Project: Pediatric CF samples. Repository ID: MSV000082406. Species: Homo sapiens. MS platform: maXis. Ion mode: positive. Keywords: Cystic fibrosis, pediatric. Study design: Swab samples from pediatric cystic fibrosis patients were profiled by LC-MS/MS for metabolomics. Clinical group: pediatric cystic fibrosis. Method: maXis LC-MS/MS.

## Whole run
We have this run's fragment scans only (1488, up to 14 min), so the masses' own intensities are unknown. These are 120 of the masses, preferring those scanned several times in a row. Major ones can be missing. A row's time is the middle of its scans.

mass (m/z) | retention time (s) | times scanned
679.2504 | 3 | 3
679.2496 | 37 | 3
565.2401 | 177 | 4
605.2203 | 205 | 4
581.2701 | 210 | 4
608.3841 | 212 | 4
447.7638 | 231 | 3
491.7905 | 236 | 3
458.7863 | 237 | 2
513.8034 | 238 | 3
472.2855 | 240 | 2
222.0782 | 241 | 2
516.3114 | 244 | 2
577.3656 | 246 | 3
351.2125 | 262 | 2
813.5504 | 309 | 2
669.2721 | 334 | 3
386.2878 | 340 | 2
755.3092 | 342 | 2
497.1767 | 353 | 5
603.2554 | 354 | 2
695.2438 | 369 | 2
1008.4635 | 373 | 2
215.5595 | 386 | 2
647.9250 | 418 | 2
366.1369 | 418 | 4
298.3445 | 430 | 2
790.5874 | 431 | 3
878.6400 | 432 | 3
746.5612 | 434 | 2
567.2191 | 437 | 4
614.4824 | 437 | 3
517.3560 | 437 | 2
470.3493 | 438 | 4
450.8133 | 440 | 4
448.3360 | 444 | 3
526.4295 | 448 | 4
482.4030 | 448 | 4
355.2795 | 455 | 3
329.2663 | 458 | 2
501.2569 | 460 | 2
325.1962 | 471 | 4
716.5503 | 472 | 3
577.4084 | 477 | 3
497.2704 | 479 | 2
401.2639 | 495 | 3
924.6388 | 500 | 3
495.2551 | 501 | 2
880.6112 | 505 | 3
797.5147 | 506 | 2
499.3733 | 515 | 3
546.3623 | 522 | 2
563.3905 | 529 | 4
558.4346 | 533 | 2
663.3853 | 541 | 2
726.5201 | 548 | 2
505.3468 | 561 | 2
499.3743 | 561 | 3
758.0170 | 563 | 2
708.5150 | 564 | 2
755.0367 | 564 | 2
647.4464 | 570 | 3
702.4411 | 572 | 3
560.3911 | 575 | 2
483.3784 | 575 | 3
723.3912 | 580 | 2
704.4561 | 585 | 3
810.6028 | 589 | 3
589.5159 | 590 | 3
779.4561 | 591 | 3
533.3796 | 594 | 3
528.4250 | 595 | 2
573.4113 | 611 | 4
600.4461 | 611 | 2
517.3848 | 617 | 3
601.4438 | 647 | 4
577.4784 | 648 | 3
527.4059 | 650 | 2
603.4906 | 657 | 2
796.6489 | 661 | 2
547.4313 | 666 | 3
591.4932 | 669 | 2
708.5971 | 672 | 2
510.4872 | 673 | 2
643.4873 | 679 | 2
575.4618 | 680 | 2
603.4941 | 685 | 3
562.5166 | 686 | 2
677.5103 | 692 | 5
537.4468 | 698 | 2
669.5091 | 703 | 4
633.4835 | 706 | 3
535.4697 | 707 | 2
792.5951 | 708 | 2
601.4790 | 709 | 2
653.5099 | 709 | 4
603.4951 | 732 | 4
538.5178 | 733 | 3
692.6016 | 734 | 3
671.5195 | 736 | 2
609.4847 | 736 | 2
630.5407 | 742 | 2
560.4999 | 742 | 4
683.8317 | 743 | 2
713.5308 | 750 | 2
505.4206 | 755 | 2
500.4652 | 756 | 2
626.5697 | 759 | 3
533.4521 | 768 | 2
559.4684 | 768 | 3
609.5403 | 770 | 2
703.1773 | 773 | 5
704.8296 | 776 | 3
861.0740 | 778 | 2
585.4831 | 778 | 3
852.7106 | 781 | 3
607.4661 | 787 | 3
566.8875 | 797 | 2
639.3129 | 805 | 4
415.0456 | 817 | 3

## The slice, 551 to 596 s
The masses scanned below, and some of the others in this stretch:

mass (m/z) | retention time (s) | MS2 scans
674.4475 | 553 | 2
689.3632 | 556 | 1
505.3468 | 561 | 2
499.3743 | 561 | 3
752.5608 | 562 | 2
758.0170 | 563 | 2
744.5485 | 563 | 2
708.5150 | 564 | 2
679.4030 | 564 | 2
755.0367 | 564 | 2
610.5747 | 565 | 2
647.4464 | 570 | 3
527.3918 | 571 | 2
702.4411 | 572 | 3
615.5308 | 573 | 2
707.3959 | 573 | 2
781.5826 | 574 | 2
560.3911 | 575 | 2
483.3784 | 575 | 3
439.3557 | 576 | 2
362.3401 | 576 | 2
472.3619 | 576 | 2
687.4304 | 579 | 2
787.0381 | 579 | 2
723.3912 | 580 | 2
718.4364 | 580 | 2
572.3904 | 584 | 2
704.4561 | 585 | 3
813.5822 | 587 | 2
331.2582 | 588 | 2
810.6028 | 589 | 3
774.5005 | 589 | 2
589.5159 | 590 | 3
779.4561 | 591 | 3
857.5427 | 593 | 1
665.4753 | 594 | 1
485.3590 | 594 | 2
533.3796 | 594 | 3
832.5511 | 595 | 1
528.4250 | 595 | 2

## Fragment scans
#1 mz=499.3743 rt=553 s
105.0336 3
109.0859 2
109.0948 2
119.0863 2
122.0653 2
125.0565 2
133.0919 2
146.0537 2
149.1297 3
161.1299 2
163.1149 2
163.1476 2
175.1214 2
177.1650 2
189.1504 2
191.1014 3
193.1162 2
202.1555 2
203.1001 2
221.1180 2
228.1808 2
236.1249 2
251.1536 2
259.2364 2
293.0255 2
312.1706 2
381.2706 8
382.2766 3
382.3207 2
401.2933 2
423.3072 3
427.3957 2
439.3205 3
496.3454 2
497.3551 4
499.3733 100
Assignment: Ion formula probably C30H52NaO4+. A better scan would help confirm this.

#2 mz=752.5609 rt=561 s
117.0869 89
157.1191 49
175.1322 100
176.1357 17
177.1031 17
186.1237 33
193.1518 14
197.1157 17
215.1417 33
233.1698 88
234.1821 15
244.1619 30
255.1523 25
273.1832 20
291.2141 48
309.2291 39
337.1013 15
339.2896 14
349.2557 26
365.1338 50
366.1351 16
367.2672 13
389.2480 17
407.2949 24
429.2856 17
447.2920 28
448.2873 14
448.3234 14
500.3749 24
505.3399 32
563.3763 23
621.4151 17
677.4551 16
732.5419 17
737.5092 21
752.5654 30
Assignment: Ion formula probably C43H79NO7P+. A better scan would help confirm this.

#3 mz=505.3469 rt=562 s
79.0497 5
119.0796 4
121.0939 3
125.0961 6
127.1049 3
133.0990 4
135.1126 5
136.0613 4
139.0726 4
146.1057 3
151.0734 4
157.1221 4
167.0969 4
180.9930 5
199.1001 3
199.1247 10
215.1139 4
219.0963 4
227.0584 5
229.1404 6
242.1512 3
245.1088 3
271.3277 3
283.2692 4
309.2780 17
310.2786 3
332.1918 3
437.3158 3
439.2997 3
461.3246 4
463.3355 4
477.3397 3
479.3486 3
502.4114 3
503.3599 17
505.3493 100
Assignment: Ion formula probably C28H50NaO6+. A better scan would help confirm this.

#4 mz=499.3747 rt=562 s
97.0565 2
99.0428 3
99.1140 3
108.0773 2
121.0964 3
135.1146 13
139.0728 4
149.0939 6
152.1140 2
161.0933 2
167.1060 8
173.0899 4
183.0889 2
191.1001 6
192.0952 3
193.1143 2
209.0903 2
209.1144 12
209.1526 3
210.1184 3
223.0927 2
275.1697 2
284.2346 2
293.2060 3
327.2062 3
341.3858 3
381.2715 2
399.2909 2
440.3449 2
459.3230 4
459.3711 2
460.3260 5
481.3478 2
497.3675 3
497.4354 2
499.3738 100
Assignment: Ion formula probably C30H52NaO4+.

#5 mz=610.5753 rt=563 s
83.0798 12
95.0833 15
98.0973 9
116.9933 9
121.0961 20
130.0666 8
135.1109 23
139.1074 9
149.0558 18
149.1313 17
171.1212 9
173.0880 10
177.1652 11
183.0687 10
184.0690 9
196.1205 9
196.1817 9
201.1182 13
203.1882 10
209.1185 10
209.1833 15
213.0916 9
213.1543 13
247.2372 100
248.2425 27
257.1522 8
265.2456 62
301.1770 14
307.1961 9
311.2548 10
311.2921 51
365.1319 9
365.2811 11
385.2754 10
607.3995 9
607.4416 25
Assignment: Ion formula probably C38H76NO4+. Some main peaks are unassigned, so the spectrum may be mixed.

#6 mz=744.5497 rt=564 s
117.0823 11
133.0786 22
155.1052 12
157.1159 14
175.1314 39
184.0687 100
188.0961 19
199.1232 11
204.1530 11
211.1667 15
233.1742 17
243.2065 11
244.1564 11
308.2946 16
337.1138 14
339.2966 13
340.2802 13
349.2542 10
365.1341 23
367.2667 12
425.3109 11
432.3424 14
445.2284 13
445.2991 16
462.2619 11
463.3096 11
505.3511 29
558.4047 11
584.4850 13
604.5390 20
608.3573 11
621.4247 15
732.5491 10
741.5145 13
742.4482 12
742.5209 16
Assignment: Ion formula probably C41H79NO8P+.

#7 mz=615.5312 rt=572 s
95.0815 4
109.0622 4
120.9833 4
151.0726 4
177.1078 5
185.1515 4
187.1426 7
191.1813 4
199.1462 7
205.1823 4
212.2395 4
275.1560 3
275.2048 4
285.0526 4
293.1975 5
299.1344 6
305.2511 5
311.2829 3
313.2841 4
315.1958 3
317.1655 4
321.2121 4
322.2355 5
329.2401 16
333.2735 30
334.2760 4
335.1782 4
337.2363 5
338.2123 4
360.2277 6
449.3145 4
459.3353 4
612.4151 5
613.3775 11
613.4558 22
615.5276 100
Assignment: Ion formula probably C38H72NaO4+. Another ion of the same compound would help confirm this.

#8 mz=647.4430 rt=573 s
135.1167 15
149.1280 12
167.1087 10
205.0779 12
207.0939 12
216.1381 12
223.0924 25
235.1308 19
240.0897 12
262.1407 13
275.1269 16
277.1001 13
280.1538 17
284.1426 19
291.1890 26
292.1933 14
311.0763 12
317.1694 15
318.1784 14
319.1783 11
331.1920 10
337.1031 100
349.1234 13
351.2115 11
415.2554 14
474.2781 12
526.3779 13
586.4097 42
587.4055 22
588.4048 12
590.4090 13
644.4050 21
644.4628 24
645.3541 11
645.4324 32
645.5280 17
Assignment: Fragments with one fitting formula: 149.1280 C6H17N2O2+, 135.1167 C10H15+. Formula: undetermined. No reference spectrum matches.

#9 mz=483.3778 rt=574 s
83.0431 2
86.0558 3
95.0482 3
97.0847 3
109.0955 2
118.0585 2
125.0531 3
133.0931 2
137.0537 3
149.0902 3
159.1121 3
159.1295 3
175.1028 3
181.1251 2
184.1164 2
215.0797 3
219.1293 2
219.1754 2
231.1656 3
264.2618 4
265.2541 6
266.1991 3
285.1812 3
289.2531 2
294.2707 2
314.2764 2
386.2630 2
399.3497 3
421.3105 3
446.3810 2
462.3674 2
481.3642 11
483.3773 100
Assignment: Ion formula probably C30H52NaO3+. A better scan would help confirm this.

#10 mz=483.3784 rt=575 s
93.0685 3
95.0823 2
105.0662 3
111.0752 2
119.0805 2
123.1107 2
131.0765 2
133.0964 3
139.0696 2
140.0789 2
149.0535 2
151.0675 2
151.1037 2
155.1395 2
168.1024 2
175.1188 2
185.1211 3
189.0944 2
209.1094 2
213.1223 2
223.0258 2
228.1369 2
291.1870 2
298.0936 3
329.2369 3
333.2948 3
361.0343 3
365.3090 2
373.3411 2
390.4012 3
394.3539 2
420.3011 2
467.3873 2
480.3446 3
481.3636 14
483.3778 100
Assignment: Ion formula probably C30H52NaO3+. A better scan would help confirm this.

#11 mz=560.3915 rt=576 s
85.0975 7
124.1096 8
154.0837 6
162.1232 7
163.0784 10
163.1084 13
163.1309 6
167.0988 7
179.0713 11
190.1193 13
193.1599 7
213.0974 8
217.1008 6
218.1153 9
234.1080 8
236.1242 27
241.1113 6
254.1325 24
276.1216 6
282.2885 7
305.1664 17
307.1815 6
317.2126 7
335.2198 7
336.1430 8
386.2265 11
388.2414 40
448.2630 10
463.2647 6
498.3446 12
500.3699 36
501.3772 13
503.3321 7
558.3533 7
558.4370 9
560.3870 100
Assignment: Ion formula probably C31H55NNaO6+. A better scan would help confirm this.

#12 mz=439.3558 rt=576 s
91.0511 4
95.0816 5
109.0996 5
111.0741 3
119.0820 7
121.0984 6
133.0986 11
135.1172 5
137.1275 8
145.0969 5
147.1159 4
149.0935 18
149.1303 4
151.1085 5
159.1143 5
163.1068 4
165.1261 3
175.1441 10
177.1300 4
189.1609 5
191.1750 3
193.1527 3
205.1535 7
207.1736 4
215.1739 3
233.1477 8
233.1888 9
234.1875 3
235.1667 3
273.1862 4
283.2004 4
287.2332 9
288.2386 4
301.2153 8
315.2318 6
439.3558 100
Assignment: Composition C30H47O2+; not identified further.

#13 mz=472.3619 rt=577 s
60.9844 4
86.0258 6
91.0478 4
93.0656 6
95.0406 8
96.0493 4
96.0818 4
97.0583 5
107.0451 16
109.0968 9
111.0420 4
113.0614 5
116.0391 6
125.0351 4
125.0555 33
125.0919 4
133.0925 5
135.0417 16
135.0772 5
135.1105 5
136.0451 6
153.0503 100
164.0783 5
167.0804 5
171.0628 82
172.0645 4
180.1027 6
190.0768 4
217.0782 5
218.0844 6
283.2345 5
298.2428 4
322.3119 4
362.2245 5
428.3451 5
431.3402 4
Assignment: Composition C26H50NO6+; not identified further. A better scan would help confirm this. Some main peaks are unassigned, so the spectrum may be mixed.

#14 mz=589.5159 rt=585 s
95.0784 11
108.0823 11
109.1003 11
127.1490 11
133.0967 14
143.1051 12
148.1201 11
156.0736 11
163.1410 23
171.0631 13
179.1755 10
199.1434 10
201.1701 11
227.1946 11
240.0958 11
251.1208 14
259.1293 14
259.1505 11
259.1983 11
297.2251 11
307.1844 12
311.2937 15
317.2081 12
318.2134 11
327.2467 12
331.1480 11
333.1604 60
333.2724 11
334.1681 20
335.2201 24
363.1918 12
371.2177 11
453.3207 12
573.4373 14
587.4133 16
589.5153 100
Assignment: Ion formula probably C36H70NaO4+. Another ion of the same compound would help confirm this.

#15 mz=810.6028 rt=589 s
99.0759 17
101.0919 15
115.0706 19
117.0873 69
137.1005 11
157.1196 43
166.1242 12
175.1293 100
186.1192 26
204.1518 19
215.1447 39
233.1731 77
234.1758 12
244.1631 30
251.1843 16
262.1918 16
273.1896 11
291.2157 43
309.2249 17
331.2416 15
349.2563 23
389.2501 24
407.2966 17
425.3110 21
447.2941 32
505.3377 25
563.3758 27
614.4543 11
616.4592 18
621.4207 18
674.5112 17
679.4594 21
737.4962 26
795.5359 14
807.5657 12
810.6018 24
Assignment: Ion formula probably C46H85NO8P+. A better scan would help confirm this.

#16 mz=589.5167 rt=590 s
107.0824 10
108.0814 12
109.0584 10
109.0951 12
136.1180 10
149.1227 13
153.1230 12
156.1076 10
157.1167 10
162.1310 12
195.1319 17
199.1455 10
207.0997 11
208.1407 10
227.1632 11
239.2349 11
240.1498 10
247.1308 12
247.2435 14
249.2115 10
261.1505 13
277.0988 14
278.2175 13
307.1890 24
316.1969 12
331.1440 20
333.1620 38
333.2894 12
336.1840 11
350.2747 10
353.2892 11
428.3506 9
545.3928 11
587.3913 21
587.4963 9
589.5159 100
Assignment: Ion formula probably C36H70NaO4+. Another ion of the same compound would help confirm this.

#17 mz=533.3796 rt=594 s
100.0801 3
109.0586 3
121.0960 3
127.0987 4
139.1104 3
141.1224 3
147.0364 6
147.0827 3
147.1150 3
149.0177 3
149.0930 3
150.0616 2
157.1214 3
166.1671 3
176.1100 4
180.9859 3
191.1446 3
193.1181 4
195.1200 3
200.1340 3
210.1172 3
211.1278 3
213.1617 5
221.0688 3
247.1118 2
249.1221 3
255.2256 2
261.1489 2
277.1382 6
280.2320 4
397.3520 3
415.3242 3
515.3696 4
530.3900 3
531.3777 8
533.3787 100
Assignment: Ion formula probably C30H54NaO6+. Another ion of the same compound would help confirm this.

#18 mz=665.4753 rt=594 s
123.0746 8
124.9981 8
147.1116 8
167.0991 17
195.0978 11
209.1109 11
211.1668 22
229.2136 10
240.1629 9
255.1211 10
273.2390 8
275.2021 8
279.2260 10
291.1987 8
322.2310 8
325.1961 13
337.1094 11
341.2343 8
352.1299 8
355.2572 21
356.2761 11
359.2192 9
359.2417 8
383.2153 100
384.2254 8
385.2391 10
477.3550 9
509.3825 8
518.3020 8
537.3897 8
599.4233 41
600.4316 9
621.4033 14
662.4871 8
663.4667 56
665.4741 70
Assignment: Fragments with one fitting formula: 147.1116 C6H15N2O2+. Formula: undetermined. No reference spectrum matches.

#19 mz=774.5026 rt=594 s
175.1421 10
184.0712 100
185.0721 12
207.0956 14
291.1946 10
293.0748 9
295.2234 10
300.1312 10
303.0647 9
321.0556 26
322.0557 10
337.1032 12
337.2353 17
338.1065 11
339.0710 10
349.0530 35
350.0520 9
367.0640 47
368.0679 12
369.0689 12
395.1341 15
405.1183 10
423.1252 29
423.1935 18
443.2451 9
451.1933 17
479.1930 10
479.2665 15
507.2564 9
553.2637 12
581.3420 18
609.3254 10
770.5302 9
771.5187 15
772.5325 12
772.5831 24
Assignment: Ion formula probably C44H73NO8P+.

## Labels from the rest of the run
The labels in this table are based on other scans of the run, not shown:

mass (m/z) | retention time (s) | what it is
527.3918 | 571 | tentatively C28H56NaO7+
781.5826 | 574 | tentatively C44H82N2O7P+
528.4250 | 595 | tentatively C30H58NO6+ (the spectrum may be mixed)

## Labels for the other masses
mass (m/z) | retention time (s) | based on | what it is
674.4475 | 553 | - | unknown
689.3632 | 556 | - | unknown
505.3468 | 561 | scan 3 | tentatively C28H50NaO6+
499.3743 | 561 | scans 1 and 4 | tentatively C30H52NaO4+
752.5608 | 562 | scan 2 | tentatively C43H79NO7P+
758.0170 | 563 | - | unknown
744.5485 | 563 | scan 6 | tentatively C41H79NO8P+
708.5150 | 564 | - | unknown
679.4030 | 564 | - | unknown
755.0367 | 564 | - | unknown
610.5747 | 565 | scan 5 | tentatively C38H76NO4+ (the spectrum may be mixed)
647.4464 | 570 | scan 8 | unknown
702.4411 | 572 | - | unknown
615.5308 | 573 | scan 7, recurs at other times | tentatively C38H72NaO4+ (perhaps background, or a peak's tail)
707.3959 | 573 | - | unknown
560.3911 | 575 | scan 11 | tentatively C31H55NNaO6+
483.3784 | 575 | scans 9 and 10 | tentatively C30H52NaO3+
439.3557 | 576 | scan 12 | probably C30H47O2+
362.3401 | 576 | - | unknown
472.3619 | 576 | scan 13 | probably C26H50NO6+ (the spectrum may be mixed)
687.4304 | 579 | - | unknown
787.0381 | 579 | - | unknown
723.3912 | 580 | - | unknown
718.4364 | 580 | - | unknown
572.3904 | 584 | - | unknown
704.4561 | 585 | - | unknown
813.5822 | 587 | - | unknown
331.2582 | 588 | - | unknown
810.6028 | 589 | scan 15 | tentatively C46H85NO8P+
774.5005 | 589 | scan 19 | tentatively C44H73NO8P+
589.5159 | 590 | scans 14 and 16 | tentatively C36H70NaO4+
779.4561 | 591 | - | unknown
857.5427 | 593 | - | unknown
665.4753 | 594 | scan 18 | unknown
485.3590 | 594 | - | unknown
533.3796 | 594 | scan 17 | tentatively C30H54NaO6+
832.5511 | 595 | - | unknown